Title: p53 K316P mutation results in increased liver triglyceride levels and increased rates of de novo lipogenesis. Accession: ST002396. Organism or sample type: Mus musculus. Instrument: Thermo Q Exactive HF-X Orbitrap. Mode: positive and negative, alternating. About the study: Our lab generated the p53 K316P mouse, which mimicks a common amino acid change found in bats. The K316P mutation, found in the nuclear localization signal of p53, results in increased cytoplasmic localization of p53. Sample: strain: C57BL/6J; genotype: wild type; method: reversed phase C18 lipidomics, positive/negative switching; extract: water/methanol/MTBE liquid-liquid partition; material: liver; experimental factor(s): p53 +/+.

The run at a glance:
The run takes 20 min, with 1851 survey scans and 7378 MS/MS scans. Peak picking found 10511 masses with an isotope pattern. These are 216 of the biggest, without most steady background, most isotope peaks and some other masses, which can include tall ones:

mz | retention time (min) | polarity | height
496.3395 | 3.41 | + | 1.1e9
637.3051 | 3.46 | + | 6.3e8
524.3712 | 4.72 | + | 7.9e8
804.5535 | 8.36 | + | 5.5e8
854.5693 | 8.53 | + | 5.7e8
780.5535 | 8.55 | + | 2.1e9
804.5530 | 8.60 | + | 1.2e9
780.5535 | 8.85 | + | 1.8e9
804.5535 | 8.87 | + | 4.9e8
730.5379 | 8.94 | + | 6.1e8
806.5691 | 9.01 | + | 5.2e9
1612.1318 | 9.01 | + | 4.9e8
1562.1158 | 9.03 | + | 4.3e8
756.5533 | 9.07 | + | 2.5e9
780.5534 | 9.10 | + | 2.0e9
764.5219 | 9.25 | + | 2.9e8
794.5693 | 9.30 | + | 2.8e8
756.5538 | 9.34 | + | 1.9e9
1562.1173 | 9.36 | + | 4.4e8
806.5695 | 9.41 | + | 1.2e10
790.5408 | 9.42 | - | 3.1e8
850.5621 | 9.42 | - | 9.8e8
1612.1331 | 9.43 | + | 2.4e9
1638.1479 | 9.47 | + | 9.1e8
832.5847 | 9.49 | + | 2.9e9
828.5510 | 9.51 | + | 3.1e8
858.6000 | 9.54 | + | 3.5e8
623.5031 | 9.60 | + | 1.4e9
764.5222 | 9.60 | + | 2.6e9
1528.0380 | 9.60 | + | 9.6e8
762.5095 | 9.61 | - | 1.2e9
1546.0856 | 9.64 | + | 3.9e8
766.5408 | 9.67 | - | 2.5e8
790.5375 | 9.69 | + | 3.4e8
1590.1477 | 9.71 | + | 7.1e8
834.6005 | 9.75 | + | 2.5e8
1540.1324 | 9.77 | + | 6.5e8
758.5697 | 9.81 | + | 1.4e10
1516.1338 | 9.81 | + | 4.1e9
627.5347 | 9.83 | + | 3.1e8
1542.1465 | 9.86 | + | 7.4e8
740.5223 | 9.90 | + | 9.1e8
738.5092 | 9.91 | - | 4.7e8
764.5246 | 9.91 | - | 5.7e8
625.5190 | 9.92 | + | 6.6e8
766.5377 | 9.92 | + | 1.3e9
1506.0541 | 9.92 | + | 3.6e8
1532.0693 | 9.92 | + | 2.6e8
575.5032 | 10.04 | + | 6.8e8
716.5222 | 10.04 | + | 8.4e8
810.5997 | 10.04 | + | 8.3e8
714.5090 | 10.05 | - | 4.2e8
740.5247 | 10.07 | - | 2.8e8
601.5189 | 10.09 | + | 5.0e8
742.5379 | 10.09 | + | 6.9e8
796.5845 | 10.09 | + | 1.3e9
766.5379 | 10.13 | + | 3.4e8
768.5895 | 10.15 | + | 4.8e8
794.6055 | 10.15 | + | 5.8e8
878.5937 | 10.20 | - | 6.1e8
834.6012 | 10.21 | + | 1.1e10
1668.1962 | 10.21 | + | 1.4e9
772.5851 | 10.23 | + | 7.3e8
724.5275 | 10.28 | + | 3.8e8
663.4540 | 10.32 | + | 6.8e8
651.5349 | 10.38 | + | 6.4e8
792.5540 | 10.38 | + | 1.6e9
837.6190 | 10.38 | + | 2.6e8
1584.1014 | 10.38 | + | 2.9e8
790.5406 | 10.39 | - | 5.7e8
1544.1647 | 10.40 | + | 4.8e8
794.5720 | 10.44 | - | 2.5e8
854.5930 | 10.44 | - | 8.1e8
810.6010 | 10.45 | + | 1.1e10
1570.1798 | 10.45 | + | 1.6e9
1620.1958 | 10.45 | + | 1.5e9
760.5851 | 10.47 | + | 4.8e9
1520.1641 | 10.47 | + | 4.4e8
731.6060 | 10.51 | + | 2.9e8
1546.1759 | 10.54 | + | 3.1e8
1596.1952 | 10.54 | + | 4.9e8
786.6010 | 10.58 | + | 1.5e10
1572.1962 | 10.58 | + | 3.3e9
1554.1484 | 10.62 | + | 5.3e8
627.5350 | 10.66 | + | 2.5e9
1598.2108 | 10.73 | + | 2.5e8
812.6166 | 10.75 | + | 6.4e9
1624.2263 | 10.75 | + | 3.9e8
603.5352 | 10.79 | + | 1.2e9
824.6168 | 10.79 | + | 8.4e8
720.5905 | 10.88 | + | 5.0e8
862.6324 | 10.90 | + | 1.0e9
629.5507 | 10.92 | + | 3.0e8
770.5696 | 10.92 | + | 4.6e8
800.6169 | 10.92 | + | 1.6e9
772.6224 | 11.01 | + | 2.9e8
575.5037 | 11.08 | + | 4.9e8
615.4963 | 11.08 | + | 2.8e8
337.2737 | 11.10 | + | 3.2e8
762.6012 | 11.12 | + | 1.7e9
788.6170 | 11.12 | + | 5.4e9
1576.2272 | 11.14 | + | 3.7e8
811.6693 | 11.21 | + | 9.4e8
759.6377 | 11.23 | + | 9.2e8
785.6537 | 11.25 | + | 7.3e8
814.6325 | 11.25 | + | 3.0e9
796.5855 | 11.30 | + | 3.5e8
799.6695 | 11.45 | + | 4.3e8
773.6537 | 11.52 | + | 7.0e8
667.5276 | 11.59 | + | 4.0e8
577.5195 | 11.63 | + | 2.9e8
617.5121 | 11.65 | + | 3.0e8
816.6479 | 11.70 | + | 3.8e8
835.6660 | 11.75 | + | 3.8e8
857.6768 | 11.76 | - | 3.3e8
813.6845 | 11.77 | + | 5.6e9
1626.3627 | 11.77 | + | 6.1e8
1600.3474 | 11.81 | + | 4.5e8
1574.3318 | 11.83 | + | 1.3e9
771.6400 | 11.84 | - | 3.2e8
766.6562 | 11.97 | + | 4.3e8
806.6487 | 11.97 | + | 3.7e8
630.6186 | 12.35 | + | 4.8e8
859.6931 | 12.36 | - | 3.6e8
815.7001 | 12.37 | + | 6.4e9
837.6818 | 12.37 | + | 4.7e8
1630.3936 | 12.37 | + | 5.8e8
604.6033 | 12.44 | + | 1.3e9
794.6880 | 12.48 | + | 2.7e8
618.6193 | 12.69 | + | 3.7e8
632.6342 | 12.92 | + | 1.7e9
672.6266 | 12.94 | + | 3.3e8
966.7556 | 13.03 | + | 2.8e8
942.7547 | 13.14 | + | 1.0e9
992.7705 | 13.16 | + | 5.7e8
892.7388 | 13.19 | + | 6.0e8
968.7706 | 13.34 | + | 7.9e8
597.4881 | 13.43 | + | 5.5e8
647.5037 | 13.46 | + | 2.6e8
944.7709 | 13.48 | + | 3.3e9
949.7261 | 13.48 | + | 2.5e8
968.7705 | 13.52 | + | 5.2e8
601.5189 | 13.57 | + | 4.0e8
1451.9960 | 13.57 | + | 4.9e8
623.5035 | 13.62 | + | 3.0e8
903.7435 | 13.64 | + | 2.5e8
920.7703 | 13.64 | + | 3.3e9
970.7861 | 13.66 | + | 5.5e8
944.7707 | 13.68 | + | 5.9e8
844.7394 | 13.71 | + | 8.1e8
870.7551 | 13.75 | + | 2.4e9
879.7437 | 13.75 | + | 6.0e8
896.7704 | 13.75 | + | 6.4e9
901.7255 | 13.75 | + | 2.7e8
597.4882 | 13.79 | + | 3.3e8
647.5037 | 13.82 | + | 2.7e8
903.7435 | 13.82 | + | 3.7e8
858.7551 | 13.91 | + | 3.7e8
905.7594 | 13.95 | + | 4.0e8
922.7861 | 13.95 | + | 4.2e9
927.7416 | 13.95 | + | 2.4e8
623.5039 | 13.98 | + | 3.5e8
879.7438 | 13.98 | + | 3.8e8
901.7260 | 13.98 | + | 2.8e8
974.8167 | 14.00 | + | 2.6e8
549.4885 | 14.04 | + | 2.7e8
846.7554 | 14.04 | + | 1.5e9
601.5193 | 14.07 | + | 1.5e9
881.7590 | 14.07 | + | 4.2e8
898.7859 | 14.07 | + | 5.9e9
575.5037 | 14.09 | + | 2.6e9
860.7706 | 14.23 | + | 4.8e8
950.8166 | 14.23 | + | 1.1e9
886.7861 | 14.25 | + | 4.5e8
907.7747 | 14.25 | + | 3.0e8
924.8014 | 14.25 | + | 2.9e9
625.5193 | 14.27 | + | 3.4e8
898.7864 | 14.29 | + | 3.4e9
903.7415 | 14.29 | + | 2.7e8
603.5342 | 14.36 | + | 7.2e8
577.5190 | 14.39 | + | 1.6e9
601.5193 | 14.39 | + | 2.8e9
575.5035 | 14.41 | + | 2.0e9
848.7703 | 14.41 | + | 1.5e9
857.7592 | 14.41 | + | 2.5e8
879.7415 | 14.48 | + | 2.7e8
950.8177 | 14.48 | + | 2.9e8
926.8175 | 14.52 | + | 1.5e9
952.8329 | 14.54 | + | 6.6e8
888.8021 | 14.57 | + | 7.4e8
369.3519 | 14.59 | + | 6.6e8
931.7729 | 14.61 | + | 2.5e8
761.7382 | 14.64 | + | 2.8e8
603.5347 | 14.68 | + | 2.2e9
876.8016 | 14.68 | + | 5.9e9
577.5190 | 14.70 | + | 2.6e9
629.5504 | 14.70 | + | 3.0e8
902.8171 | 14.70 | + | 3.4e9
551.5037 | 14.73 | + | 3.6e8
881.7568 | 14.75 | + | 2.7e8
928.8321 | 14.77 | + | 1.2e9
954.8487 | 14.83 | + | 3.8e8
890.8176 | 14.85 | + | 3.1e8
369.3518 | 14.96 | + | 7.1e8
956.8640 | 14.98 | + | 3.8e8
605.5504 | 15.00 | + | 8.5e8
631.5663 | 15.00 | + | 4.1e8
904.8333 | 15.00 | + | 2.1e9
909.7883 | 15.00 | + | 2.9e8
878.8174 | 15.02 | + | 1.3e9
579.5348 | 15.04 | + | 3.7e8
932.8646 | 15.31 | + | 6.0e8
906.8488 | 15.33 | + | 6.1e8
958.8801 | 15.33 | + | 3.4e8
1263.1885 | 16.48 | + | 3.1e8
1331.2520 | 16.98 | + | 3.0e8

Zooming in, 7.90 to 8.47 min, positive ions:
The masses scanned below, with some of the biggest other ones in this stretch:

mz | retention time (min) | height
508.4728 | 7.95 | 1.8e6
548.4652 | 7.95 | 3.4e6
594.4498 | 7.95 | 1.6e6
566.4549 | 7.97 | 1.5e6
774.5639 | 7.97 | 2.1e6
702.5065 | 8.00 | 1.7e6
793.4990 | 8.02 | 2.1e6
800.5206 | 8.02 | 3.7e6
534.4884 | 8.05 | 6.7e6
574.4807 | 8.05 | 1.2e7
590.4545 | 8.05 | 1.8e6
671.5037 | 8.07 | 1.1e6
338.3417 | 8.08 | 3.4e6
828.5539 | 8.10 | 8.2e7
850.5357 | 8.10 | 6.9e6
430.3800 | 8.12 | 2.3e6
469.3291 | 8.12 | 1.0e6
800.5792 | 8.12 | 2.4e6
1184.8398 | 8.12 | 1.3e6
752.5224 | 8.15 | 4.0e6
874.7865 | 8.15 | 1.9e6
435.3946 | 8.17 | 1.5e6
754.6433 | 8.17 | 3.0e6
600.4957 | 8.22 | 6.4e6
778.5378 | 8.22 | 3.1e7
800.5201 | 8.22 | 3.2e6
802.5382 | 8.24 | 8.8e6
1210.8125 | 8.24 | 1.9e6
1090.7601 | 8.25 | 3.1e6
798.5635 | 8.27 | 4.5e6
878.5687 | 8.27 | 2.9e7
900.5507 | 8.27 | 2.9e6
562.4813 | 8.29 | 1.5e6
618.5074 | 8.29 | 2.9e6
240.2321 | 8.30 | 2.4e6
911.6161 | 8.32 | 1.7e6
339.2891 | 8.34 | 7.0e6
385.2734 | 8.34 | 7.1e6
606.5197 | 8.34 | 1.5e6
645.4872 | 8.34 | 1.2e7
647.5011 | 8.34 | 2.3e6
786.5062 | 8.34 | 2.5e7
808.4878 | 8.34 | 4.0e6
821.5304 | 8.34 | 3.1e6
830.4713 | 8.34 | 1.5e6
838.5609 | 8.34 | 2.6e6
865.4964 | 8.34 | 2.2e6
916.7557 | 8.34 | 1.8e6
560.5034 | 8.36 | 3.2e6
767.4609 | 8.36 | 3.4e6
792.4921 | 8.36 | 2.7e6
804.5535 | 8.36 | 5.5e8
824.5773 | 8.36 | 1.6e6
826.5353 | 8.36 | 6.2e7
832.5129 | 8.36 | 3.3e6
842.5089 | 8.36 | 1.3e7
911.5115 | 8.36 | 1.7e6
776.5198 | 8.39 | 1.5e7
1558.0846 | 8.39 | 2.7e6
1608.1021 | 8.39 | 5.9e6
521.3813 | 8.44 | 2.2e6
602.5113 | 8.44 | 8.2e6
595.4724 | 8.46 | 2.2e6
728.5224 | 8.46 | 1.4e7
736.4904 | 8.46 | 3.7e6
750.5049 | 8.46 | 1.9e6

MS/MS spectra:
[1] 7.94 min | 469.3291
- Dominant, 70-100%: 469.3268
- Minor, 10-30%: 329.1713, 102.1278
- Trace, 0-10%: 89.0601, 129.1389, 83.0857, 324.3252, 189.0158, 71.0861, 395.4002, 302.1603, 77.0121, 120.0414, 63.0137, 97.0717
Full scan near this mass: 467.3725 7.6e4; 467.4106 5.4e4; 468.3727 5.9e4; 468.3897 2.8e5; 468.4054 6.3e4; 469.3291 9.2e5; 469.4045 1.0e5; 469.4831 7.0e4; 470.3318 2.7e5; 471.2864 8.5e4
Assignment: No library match. No formula scored well. Low-mass fragments fit 129.1389 C7H17N2+, 102.1278 C6H16N+, 89.0601 C4H9O2+, 83.0857 C6H11+, 71.0861 C5H11+. Possible markers: 89.0601 (polyethylene glycol unit).

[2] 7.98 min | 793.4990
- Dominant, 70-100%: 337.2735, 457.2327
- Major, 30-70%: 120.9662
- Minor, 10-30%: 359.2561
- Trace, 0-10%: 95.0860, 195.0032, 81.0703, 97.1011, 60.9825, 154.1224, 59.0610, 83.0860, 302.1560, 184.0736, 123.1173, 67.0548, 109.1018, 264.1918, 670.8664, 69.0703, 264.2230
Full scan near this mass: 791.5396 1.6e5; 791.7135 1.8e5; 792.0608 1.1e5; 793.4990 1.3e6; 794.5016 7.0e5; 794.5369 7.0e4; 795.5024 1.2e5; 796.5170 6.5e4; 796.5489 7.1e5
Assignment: Ion formula probably C42H75NaO10P+. A better scan would help confirm this. Confidence 0.72.
Annotated peaks: 81.0703 C6H9+; 83.0860 C6H11+; 95.0860 C7H11+; 97.1011 C7H13+; 123.1173 C9H15+; 195.0032 C3H9NaO6P+; 359.2561 C21H36NaO3+; 457.2327 C21H39NaO7P+

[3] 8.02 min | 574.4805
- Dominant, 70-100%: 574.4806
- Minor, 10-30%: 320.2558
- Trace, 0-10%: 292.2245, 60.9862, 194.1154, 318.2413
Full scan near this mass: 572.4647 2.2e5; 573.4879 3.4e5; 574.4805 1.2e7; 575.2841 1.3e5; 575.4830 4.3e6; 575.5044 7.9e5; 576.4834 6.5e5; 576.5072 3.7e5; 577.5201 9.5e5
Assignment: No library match. Formula candidates: C34H65NNaO4+ 0.16.

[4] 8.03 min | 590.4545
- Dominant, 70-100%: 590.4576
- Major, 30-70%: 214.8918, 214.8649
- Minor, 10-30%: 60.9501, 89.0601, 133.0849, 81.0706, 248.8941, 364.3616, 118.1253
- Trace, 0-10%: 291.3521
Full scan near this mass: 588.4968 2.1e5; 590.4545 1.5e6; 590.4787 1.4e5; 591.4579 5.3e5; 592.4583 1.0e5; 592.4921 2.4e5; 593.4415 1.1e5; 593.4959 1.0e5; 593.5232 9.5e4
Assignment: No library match. No formula scored well. Low-mass fragments fit 89.0601 C4H9O2+, 81.0706 C6H9+. Possible markers: 89.0601 (polyethylene glycol unit).

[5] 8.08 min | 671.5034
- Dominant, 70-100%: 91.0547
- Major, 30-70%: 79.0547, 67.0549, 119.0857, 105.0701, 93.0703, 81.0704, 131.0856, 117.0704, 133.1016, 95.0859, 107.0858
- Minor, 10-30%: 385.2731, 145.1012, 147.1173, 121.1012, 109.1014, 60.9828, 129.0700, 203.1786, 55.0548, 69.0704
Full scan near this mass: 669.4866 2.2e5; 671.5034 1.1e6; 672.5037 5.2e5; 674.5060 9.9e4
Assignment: Ion formula probably C45H67O4+.
Annotated peaks: 55.0548 C4H7+; 67.0549 C5H7+; 69.0704 C5H9+; 79.0547 C6H7+; 81.0704 C6H9+; 91.0547 C7H7+; 93.0703 C7H9+; 95.0859 C7H11+; 105.0701 C8H9+; 107.0858 C8H11+; 109.1014 C8H13+; 117.0704 C9H9+; 119.0857 C9H11+; 121.1012 C9H13+; 129.0700 C10H9+; 131.0856 C10H11+; 133.1016 C10H13+; 145.1012 C11H13+; 147.1173 C11H15+

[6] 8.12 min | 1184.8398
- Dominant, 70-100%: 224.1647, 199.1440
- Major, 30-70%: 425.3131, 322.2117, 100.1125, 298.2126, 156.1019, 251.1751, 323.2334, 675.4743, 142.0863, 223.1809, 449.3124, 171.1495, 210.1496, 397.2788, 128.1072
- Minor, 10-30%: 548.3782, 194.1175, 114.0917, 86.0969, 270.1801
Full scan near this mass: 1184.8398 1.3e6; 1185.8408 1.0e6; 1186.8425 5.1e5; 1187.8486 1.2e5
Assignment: Tentatively CC=CCC(C)C=C1C(=O)NC(CC)C(=O)N(C)CC(=O)N(C)C(CC(C)C)C(=O)NC(C(C)C)C(=O)N(C)C(CC(C)C)C(=O)NC(C)C(=O)NC(C)C(=O)N(C)C(CC(C)C)C(=O)N(C)C(CC(C)C)C(=O)N(C)C(C(C)C)C(=O)N1C or a related isomer (C62H109N11O11, [M+H]+). Confidence 0.52.
Annotated peaks: 86.0969 C5H12N+; 100.1125 C6H14N+; 114.0917 C6H12NO+; 128.1072 C7H14NO+; 142.0863 C7H12NO2+; 156.1019 C8H14NO2+; 171.1495 C9H19N2O+; 194.1175 C11H16NO2+; 199.1440 C10H19N2O2+; 210.1496 C12H20NO2+; 223.1809 C13H23N2O+; 224.1647 C13H22NO2+; 270.1801 C9H20N9O+; 298.2126 C15H28N3O3+; 322.2117 C13H24N9O+; 323.2334 C18H31N2O3+
Chance of each structure: CC=CCC(C)C=C1C(=O)NC(CC)C(=O)N(C)CC(=O)N(C)C(CC(C)C)C(=O)NC(C(C)C)C(=O)N(C)C(CC(C)C)C(=O)NC(C)C(=O)NC(C)C(=O)N(C)C(CC(C)C)C(=O)N(C)C(CC(C)C)C(=O)N(C)C(C(C)C)C(=O)N1C as [M+H]+: 0.21; CC=CCC(C)C1CC(C)C2C(=O)N(C)C1C(=O)NC(CC)C(=O)N(C)CC(=O)N(C)C(CC(C)C)C(=O)NC(C(C)C)C(=O)N(C)C(CC(C)C)C(=O)NC(C)C(=O)NC(C)C(=O)N(C)C(CC(C)C)C(=O)N(C)C(CC(C)C)C(=O)N2C as [M+H]+: 0.05; Isocyclosporin A, CC=CCC(C)C1OC(=O)C(C(C)C)N(C)C(=O)C(CC(C)C)N(C)C(=O)C(CC(C)C)N(C)C(=O)C(C)NC(=O)C(C)NC(=O)C(CC(C)C)N(C)C(=O)C(C(C)C)NC(=O)C(CC(C)C)N(C)C(=O)CN(C)C(=O)C(CC)NC(=O)C1NC as [M+H-H2O]+: 0.03; something else: 0.71

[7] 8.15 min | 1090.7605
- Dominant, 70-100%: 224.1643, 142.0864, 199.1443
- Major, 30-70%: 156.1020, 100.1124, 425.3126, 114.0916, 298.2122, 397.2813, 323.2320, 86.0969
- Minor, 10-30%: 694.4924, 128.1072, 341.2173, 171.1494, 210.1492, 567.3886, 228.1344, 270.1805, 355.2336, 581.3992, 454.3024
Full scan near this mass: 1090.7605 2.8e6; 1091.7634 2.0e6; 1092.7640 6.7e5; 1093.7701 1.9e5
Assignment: Likely formula C55H99N11O11 ([M+H]+, ion C55H100N11O11+). Confidence 0.78.
Annotated peaks: 86.0969 C5H12N+; 100.1124 C6H14N+; 114.0916 C6H12NO+; 128.1072 C7H14NO+; 142.0864 C7H12NO2+; 156.1020 C8H14NO2+; 171.1494 C9H19N2O+; 199.1443 C10H19N2O2+; 210.1492 C12H20NO2+; 228.1344 C10H18N3O3+; 270.1805 C9H20N9O+; 323.2320 C14H27N8O+
Chance of each structure for C55H99N11O11 [M+H]+: CCC1NC(=O)CN(C)C(=O)C(C(C)C)N(C)C(=O)C(CC(C)C)N(C)C(=O)C(CC(C)C)N(C)C(=O)C(C)NC(=O)C(C)NC(=O)C(CC(C)C)N(C)C(=O)C(C(C)C)NC(=O)C(CC(C)C)N(C)C(=O)CN(C)C1=O: 0.17; something else: 0.83

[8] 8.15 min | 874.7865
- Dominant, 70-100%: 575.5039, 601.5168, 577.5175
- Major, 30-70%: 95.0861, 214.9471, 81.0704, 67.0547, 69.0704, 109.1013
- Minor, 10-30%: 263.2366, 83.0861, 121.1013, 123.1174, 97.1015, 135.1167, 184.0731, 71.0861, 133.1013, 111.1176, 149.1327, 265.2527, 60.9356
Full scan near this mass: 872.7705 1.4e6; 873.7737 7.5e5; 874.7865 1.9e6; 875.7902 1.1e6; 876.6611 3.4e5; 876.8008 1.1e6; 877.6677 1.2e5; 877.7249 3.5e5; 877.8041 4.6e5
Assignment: Lipid: TG 52:3 (C55H100O6, [M+NH4]+).
Annotated peaks: 67.0547 C5H7+; 69.0704 C5H9+; 71.0861 C5H11+; 81.0704 C6H9+; 83.0861 C6H11+; 95.0861 C7H11+; 97.1015 C7H13+; 109.1013 C8H13+; 111.1176 C8H15+; 121.1013 C9H13+; 123.1174 C9H15+; 133.1013 C10H13+; 135.1167 C10H15+; 149.1327 C11H17+; 263.2366 C18H31O+; 265.2527 C18H33O+; 575.5039 C37H67O4+

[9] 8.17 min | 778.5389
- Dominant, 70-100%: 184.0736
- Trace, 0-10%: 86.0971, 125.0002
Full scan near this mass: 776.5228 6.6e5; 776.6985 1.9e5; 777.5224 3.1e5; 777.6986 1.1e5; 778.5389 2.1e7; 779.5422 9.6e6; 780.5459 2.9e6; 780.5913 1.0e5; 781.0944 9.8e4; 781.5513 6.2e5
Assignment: Likely formula C44H76NO8P ([M+H]+, ion C44H77NO8P+). Confidence 0.97. Likely class: Glycerophospholipids.
Annotated peaks: 86.0971 C5H12N+; 184.0736 C5H15NO4P+

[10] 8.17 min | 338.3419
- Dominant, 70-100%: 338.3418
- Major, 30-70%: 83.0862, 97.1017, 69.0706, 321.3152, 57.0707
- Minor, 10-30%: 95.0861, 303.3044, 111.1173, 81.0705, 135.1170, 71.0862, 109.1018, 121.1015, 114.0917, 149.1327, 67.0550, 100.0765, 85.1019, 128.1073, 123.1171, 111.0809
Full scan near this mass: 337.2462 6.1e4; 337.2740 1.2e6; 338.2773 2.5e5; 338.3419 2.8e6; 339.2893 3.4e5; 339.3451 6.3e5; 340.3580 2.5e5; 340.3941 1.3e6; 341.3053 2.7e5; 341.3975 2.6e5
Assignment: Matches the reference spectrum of FA 22:1 amide: C22H43NO, ion [M+H]+. The chain is known only by its carbons and double bonds. Belongs to fatty acid amide.
Annotated peaks: 57.0707 C4H9+; 67.0550 C5H7+; 69.0706 C5H9+; 71.0862 C5H11+; 81.0705 C6H9+; 83.0862 C6H11+; 85.1019 C6H13+; 95.0861 C7H11+; 97.1017 C7H13+; 100.0765 C5H10NO+; 109.1018 C8H13+; 111.0809 C7H11O+; 111.1173 C8H15+; 114.0917 C6H12NO+; 121.1015 C9H13+; 123.1171 C9H15+; 128.1073 C7H14NO+; 135.1170 C10H15+; 149.1327 C11H17+; 303.3044 C22H39+ (H2O + NH3 lost); 321.3152 C22H41O+ (NH3 lost); 338.3418 C22H44NO+ precursor

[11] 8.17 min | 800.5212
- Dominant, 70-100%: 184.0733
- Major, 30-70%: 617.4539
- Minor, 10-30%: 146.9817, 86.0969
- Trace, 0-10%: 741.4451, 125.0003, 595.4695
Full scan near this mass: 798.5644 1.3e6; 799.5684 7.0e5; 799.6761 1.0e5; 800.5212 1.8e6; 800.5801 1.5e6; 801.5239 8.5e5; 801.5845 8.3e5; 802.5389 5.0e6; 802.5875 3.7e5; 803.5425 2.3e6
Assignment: Composition C44H76NNaO8P+; not identified further. Confidence 0.98. Likely class: Glycerophospholipids.
Annotated peaks: 86.0969 C5H12N+; 146.9817 C2H5NaO4P+

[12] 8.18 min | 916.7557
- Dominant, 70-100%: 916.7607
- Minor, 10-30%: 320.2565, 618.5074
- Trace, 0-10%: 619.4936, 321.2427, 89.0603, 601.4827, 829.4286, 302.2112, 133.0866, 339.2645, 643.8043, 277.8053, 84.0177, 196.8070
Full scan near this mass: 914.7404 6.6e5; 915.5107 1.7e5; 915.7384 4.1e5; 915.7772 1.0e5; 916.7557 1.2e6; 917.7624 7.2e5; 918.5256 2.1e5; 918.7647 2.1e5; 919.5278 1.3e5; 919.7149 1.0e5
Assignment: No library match. No formula scored well. Low-mass fragments fit 133.0866 C6H13O3+, 89.0603 C4H9O2+. Possible markers: 89.0603 (polyethylene glycol unit).

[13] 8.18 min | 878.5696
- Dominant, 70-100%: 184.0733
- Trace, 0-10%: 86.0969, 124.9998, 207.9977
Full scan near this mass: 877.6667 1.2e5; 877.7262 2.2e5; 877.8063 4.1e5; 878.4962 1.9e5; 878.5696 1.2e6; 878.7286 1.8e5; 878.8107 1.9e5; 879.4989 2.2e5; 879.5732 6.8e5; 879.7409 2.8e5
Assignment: Lipid: PC 44:12 (C52H80NO8P, [M+H]+).
Annotated peaks: 86.0969 C5H12N+; 124.9998 C2H6O4P+; 184.0733 C5H15NO4P+

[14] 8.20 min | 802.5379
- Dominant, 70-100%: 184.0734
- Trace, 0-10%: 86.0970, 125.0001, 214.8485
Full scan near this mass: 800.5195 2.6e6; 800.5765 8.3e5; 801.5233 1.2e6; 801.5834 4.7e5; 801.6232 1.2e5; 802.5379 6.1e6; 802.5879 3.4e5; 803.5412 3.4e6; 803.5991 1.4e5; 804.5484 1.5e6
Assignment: Level 3: PC 38:8 | C46H76NO8P | [M+H]+.
Annotated peaks: 86.0970 C5H12N+; 184.0734 C5H15NO4P+

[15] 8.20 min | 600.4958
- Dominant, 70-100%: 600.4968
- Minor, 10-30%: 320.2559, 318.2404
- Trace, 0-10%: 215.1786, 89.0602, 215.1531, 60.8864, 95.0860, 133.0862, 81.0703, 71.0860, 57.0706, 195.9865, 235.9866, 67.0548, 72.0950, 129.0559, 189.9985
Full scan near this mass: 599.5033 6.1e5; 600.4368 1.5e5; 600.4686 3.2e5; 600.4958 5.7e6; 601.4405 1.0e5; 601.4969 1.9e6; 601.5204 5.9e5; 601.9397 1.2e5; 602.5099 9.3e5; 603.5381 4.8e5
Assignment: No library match. Formula candidates: C36H67NNaO4+ 0.31. Low-mass fragments fit 95.0860 C7H11+, 89.0602 C4H9O2+, 81.0703 C6H9+.

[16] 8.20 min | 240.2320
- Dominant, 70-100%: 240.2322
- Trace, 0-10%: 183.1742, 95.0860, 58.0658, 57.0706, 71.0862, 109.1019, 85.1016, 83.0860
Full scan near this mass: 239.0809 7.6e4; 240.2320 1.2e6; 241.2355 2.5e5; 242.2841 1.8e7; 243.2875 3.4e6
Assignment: Composition C15H30NO+; not identified further. Confidence 1.00.
Annotated peaks: 57.0706 C4H9+ (C11H21NO lost); 58.0658 C3H8N+ (C12H22O lost); 71.0862 C5H11+ (C10H19NO lost); 83.0860 C6H11+ (C9H19NO lost); 85.1016 C6H13+ (C9H17NO lost); 95.0860 C7H11+ (C8H19NO lost); 109.1019 C8H13+ (C7H17NO lost); 183.1742 C12H23O+ (C3H7N lost); 240.2322 C15H30NO+ precursor

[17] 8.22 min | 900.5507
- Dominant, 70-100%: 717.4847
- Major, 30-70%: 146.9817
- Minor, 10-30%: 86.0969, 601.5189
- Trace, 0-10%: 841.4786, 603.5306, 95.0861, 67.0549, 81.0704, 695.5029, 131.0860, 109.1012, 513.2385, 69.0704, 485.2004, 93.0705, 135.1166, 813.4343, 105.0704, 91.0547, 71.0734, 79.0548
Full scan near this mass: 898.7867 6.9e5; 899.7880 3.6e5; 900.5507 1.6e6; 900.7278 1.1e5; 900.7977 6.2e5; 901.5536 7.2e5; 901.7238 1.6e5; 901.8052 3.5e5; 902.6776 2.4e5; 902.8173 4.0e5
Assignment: Comes out with scan 13, and together they fit one molecule, C52H80NO8P, as [M+H]+ there and [M+Na]+ here. Probably PC 44:12, C52H80NO8P, as [M+Na]+. Confidence 0.73.
Annotated peaks: 67.0549 C5H7+; 69.0704 C5H9+; 81.0704 C6H9+; 86.0969 C5H12N+; 95.0861 C7H11+; 109.1012 C8H13+; 131.0860 C10H11+; 146.9817 C2H5NaO4P+; 513.2385 C27H39NaO6P+; 841.4786 C49H71NaO8P+ (C3H9N lost)

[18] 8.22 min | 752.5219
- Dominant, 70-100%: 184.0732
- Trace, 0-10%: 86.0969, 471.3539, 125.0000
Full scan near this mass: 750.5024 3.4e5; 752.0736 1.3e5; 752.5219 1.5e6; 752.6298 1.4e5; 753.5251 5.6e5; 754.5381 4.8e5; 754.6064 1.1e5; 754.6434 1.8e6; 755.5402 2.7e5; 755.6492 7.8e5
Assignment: phosphatidylcholine; PC 34:5; C42H74NO8P; [M+H]+. Only the total of carbons and double bonds is known.
Annotated peaks: 86.0969 C5H12N+; 184.0732 C5H15NO4P+

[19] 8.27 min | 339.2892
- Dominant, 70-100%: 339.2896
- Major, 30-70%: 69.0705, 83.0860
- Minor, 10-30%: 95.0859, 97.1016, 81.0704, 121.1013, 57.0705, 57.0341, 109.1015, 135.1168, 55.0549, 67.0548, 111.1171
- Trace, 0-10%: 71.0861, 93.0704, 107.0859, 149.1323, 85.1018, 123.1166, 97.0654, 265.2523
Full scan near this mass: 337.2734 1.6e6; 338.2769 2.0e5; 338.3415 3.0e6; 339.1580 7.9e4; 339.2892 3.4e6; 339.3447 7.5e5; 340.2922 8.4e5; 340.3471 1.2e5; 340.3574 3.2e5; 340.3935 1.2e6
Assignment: Composition C21H39O3+; not identified further. Confidence 1.00. Likely class: Glycerolipids.
Annotated peaks: 55.0549 C4H7+; 57.0341 C3H5O+; 57.0705 C4H9+; 67.0548 C5H7+; 69.0705 C5H9+; 71.0861 C5H11+; 81.0704 C6H9+; 83.0860 C6H11+; 85.1018 C6H13+; 93.0704 C7H9+; 95.0859 C7H11+; 97.0654 C6H9O+; 97.1016 C7H13+; 107.0859 C8H11+; 109.1015 C8H13+; 111.1171 C8H15+; 121.1013 C9H13+; 123.1166 C9H15+; 135.1168 C10H15+; 149.1323 C11H17+ (C10H22O3 lost); 265.2523 C18H33O+ (C3H6O2 lost); 339.2896 C21H39O3+ precursor

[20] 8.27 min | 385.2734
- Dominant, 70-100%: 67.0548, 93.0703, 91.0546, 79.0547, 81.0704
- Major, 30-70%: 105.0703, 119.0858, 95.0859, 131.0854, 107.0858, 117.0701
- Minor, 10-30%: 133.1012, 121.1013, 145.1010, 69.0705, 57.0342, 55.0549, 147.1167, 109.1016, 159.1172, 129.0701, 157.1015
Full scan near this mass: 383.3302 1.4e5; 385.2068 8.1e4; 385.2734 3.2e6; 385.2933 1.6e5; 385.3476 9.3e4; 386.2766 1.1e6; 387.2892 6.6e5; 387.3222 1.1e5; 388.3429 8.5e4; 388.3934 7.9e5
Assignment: Composition C25H37O3+; not identified further. Confidence 0.99.
Annotated peaks: 55.0549 C4H7+; 57.0342 C3H5O+; 67.0548 C5H7+; 69.0705 C5H9+; 79.0547 C6H7+; 81.0704 C6H9+; 91.0546 C7H7+; 93.0703 C7H9+; 95.0859 C7H11+; 105.0703 C8H9+; 107.0858 C8H11+; 109.1016 C8H13+; 117.0701 C9H9+; 119.0858 C9H11+; 121.1013 C9H13+; 129.0701 C10H9+; 131.0854 C10H11+; 133.1012 C10H13+; 145.1010 C11H13+; 147.1167 C11H15+; 157.1015 C12H13+; 159.1172 C12H15+

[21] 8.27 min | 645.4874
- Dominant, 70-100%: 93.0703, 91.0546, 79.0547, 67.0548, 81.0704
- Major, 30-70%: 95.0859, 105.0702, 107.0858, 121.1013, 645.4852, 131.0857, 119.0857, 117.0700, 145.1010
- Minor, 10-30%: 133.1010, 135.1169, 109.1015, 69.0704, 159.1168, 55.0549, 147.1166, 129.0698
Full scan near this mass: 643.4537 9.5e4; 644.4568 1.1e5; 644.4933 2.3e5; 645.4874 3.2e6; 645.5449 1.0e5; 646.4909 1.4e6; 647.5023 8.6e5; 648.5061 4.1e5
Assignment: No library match. Formula candidates: C43H65O4+ 0.76. If right, neutral C43H64O4, [M+H]+. Assuming C43H65O4+: peaks explained: 159.1168 C12H15+, 147.1166 C11H15+, 145.1010 C11H13+, 135.1169 C10H15+, 133.1010 C10H13+, 131.0857 C10H11+, 129.0698 C10H9+, 121.1013 C9H13+, 119.0857 C9H11+, 117.0700 C9H9+, 109.1015 C8H13+, 107.0858 C8H11+, 105.0702 C8H9+, 95.0859 C7H11+, 93.0703 C7H9+, 91.0546 C7H7+, 81.0704 C6H9+, 79.0547 C6H7+, 69.0704 C5H9+, 67.0548 C5H7+, 55.0549 C4H7+.

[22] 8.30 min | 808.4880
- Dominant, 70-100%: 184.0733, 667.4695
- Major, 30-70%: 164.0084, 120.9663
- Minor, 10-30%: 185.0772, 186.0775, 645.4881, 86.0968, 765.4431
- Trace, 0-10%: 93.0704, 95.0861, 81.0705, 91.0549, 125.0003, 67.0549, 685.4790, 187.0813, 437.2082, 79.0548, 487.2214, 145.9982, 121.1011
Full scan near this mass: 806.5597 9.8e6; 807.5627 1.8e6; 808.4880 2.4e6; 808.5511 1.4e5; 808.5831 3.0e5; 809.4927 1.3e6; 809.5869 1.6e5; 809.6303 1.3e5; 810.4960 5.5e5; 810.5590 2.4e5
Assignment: Composition C45H72NNaO8P+; not identified further. This ion alone may not settle the call.

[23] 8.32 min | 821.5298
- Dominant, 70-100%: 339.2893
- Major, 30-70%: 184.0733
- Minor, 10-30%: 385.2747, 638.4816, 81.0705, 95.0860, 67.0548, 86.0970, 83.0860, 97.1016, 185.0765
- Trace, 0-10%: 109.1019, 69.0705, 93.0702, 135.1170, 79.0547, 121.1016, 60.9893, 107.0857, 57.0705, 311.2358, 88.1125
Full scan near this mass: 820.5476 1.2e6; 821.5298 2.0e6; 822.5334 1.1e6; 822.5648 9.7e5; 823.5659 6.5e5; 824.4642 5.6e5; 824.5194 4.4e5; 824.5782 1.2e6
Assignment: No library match. No formula scored well. Low-mass fragments fit 135.1170 C10H15+, 121.1016 C9H13+, 109.1019 C8H13+, 107.0857 C8H11+, 97.1016 C7H13+, 95.0860 C7H11+, 93.0702 C7H9+, 88.1125 C5H14N+, 86.0970 C5H12N+, 83.0860 C6H11+, 81.0705 C6H9+, 79.0547 C6H7+, 69.0705 C5H9+, 67.0548 C5H7+, 57.0705 C4H9+.

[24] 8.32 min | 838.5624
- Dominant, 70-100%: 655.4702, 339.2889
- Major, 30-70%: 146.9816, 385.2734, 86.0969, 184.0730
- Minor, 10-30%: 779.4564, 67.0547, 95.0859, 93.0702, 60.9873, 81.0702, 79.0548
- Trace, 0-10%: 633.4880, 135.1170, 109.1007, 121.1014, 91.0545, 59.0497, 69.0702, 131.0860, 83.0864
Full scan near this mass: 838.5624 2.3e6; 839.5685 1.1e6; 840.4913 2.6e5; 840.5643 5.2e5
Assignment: Ion formula probably C46H81NO10P+. This ion alone may not settle the call. Confidence 0.78.
Annotated peaks: 59.0497 C3H7O+; 67.0547 C5H7+; 69.0702 C5H9+; 79.0548 C6H7+; 81.0702 C6H9+; 83.0864 C6H11+; 91.0545 C7H7+; 93.0702 C7H9+; 95.0859 C7H11+; 109.1007 C8H13+; 121.1014 C9H13+; 131.0860 C10H11+; 135.1170 C10H15+; 633.4880 C35H70O7P+; 655.4702 C37H68O7P+ (C9H13NO3 lost)

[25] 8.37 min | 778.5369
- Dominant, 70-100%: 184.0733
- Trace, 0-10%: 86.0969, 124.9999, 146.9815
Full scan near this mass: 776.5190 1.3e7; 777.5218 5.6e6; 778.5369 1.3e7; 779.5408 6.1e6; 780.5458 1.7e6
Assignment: Likely formula C44H76NO8P ([M+H]+, ion C44H77NO8P+). Confidence 0.97. Likely class: Glycerophospholipids.
Annotated peaks: 86.0969 C5H12N+; 184.0733 C5H15NO4P+

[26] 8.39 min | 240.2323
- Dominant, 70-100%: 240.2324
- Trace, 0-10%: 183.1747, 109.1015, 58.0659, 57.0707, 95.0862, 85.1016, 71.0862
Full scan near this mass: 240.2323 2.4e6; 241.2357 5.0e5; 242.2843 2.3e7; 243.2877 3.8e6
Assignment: Composition C15H30NO+; not identified further. Confidence 1.00.
Annotated peaks: 57.0707 C4H9+ (C11H21NO lost); 58.0659 C3H8N+ (C12H22O lost); 71.0862 C5H11+ (C10H19NO lost); 85.1016 C6H13+ (C9H17NO lost); 95.0862 C7H11+ (C8H19NO lost); 109.1015 C8H13+ (C7H17NO lost); 183.1747 C12H23O+ (C3H7N lost); 240.2324 C15H30NO+ precursor

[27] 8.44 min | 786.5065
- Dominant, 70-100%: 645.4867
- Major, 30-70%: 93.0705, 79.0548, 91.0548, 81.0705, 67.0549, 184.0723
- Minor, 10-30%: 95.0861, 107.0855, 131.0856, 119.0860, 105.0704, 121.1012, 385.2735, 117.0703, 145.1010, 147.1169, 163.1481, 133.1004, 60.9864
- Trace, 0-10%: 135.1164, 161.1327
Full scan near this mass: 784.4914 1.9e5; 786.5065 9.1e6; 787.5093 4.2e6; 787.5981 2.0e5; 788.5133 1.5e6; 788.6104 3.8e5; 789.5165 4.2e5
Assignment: Appears at about the same time as scan 22, and the two masses fit one molecule, C45H72NO8P, as [M+Na]+ there and [M+H]+ here. So this ion is probably C45H73NO8P+.
Annotated peaks: 67.0549 C5H7+; 79.0548 C6H7+; 81.0705 C6H9+; 91.0548 C7H7+; 93.0705 C7H9+; 95.0861 C7H11+; 105.0704 C8H9+; 107.0855 C8H11+; 117.0703 C9H9+; 119.0860 C9H11+; 121.1012 C9H13+; 131.0856 C10H11+; 135.1164 C10H15+; 145.1010 C11H13+; 147.1169 C11H15+; 161.1327 C12H17+; 163.1481 C12H19+

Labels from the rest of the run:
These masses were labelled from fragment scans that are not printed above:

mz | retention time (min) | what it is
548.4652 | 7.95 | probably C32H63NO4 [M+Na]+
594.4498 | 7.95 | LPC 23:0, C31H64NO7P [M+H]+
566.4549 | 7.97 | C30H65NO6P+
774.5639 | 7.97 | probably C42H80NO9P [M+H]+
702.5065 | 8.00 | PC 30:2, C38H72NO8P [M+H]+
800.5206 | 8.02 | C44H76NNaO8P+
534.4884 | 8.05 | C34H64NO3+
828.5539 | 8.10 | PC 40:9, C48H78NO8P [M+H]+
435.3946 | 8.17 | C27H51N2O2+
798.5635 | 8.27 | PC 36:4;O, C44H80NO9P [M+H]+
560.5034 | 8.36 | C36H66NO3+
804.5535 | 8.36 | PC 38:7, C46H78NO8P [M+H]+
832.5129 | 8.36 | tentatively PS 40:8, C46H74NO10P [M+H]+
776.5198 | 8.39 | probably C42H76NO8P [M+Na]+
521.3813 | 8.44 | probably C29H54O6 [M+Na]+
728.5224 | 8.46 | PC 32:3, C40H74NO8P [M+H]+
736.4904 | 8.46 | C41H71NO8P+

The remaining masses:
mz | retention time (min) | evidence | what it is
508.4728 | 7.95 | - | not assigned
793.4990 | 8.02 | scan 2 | tentatively C42H75NaO10P+
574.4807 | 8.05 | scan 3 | not assigned
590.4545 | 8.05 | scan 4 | not assigned
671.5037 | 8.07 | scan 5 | tentatively C45H67O4+
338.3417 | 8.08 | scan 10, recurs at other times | putatively FA 22:1 amide, C22H43NO [M+H]+, usually a lab contaminant (perhaps background, or a peak's tail)
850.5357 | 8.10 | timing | probably [M+Na]+ of the molecule that gives 828.5539 (PC 40:9)
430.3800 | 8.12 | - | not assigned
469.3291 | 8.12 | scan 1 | not assigned
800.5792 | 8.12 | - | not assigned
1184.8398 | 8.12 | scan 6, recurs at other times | tentatively CC=CCC(C)C=C1C(=O)NC(CC)C(=O)N(C)CC(=O)N(C)C(CC(C)C)C(=O)NC(C(C)C)C(=O)N(C)C(CC(C)C)C(=O)NC(C)C(=O)NC(C)C(=O)N(C)C(CC(C)C)C(=O)N(C)C(CC(C)C)C(=O)N(C)C(C(C)C)C(=O)N1C or an isomer, C62H109N11O11 [M+H]+ (perhaps background, or a peak's tail)
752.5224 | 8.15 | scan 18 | PC 34:5, C42H74NO8P [M+H]+
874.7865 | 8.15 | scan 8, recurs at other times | TG 52:3, C55H100O6 [M+NH4]+ (perhaps background, or a peak's tail)
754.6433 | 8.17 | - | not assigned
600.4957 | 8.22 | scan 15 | not assigned
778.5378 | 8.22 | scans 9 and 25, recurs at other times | probably C44H76NO8P [M+H]+ (perhaps background, or a peak's tail)
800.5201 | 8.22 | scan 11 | C44H76NNaO8P+
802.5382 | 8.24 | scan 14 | PC 38:8, C46H76NO8P [M+H]+
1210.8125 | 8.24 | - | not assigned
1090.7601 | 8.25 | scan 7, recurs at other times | probably C55H99N11O11 [M+H]+ (perhaps background, or a peak's tail)
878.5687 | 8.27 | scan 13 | PC 44:12, C52H80NO8P [M+H]+
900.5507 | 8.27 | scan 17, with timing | probably [M+Na]+ of the molecule that gives 878.5687 (PC 44:12)
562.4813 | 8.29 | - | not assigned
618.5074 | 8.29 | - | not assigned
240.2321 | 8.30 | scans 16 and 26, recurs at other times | C15H30NO+ (perhaps background, or a peak's tail)
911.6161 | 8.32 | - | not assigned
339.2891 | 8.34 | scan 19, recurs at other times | C21H39O3+ (perhaps background, or a peak's tail)
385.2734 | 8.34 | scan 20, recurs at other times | C25H37O3+ (perhaps background, or a peak's tail)
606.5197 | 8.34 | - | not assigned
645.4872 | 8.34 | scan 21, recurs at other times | not assigned (perhaps background, or a peak's tail)
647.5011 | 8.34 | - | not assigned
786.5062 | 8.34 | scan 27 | C45H73NO8P+, which with 808.4878 and 830.4713 fits [M+H]+ of C45H72NO8P
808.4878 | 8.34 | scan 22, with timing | probably [M+Na]+ of the molecule that gives 786.5062 (C45H72NO8P)
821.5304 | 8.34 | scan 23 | not assigned
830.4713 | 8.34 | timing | probably [M+2Na-H]+ of the molecule that gives 786.5062 (C45H72NO8P)
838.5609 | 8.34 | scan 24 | tentatively C46H81NO10P+
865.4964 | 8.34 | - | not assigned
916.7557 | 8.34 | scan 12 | not assigned
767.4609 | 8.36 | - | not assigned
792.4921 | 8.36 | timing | probably [M+K]+ of the molecule that gives 776.5198 (C42H76NO8P)
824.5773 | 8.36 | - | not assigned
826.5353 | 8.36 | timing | probably [M+Na]+ of the molecule that gives 804.5535 (PC 38:7)
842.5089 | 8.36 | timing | probably [M+K]+ of the molecule that gives 804.5535 (PC 38:7)
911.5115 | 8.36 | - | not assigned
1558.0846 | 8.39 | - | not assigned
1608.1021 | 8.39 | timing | probably [2M+H]+ of the molecule that gives 804.5535 (PC 38:7)
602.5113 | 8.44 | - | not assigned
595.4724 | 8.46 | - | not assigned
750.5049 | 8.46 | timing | probably [M+Na]+ of the molecule that gives 728.5224 (PC 32:3)

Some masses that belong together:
- At 8.10 min, 2 masses probably come from one molecule, PC 40:9 (C48H78NO8P): 828.5539 [M+H]+ and 850.5357 [M+Na]+.
- At 8.27 min, 2 masses probably come from one molecule, PC 44:12 (C52H80NO8P): 878.5687 [M+H]+ and 900.5507 [M+Na]+.
- At 8.34 min, 3 masses probably come from one molecule, C45H72NO8P: 786.5062 [M+H]+, 808.4878 [M+Na]+ and 830.4713 [M+2Na-H]+.
- At 8.36 min, 4 masses probably come from one molecule, PC 38:7 (C46H78NO8P): 804.5535 [M+H]+, 826.5353 [M+Na]+, 842.5089 [M+K]+ and 1608.1021 [2M+H]+.
- At 8.39 min, 2 masses probably come from one molecule, C42H76NO8P: 776.5198 [M+Na]+ and 792.4921 [M+K]+.
- At 8.46 min, 2 masses probably come from one molecule, PC 32:3 (C40H74NO8P): 728.5224 [M+H]+ and 750.5049 [M+Na]+.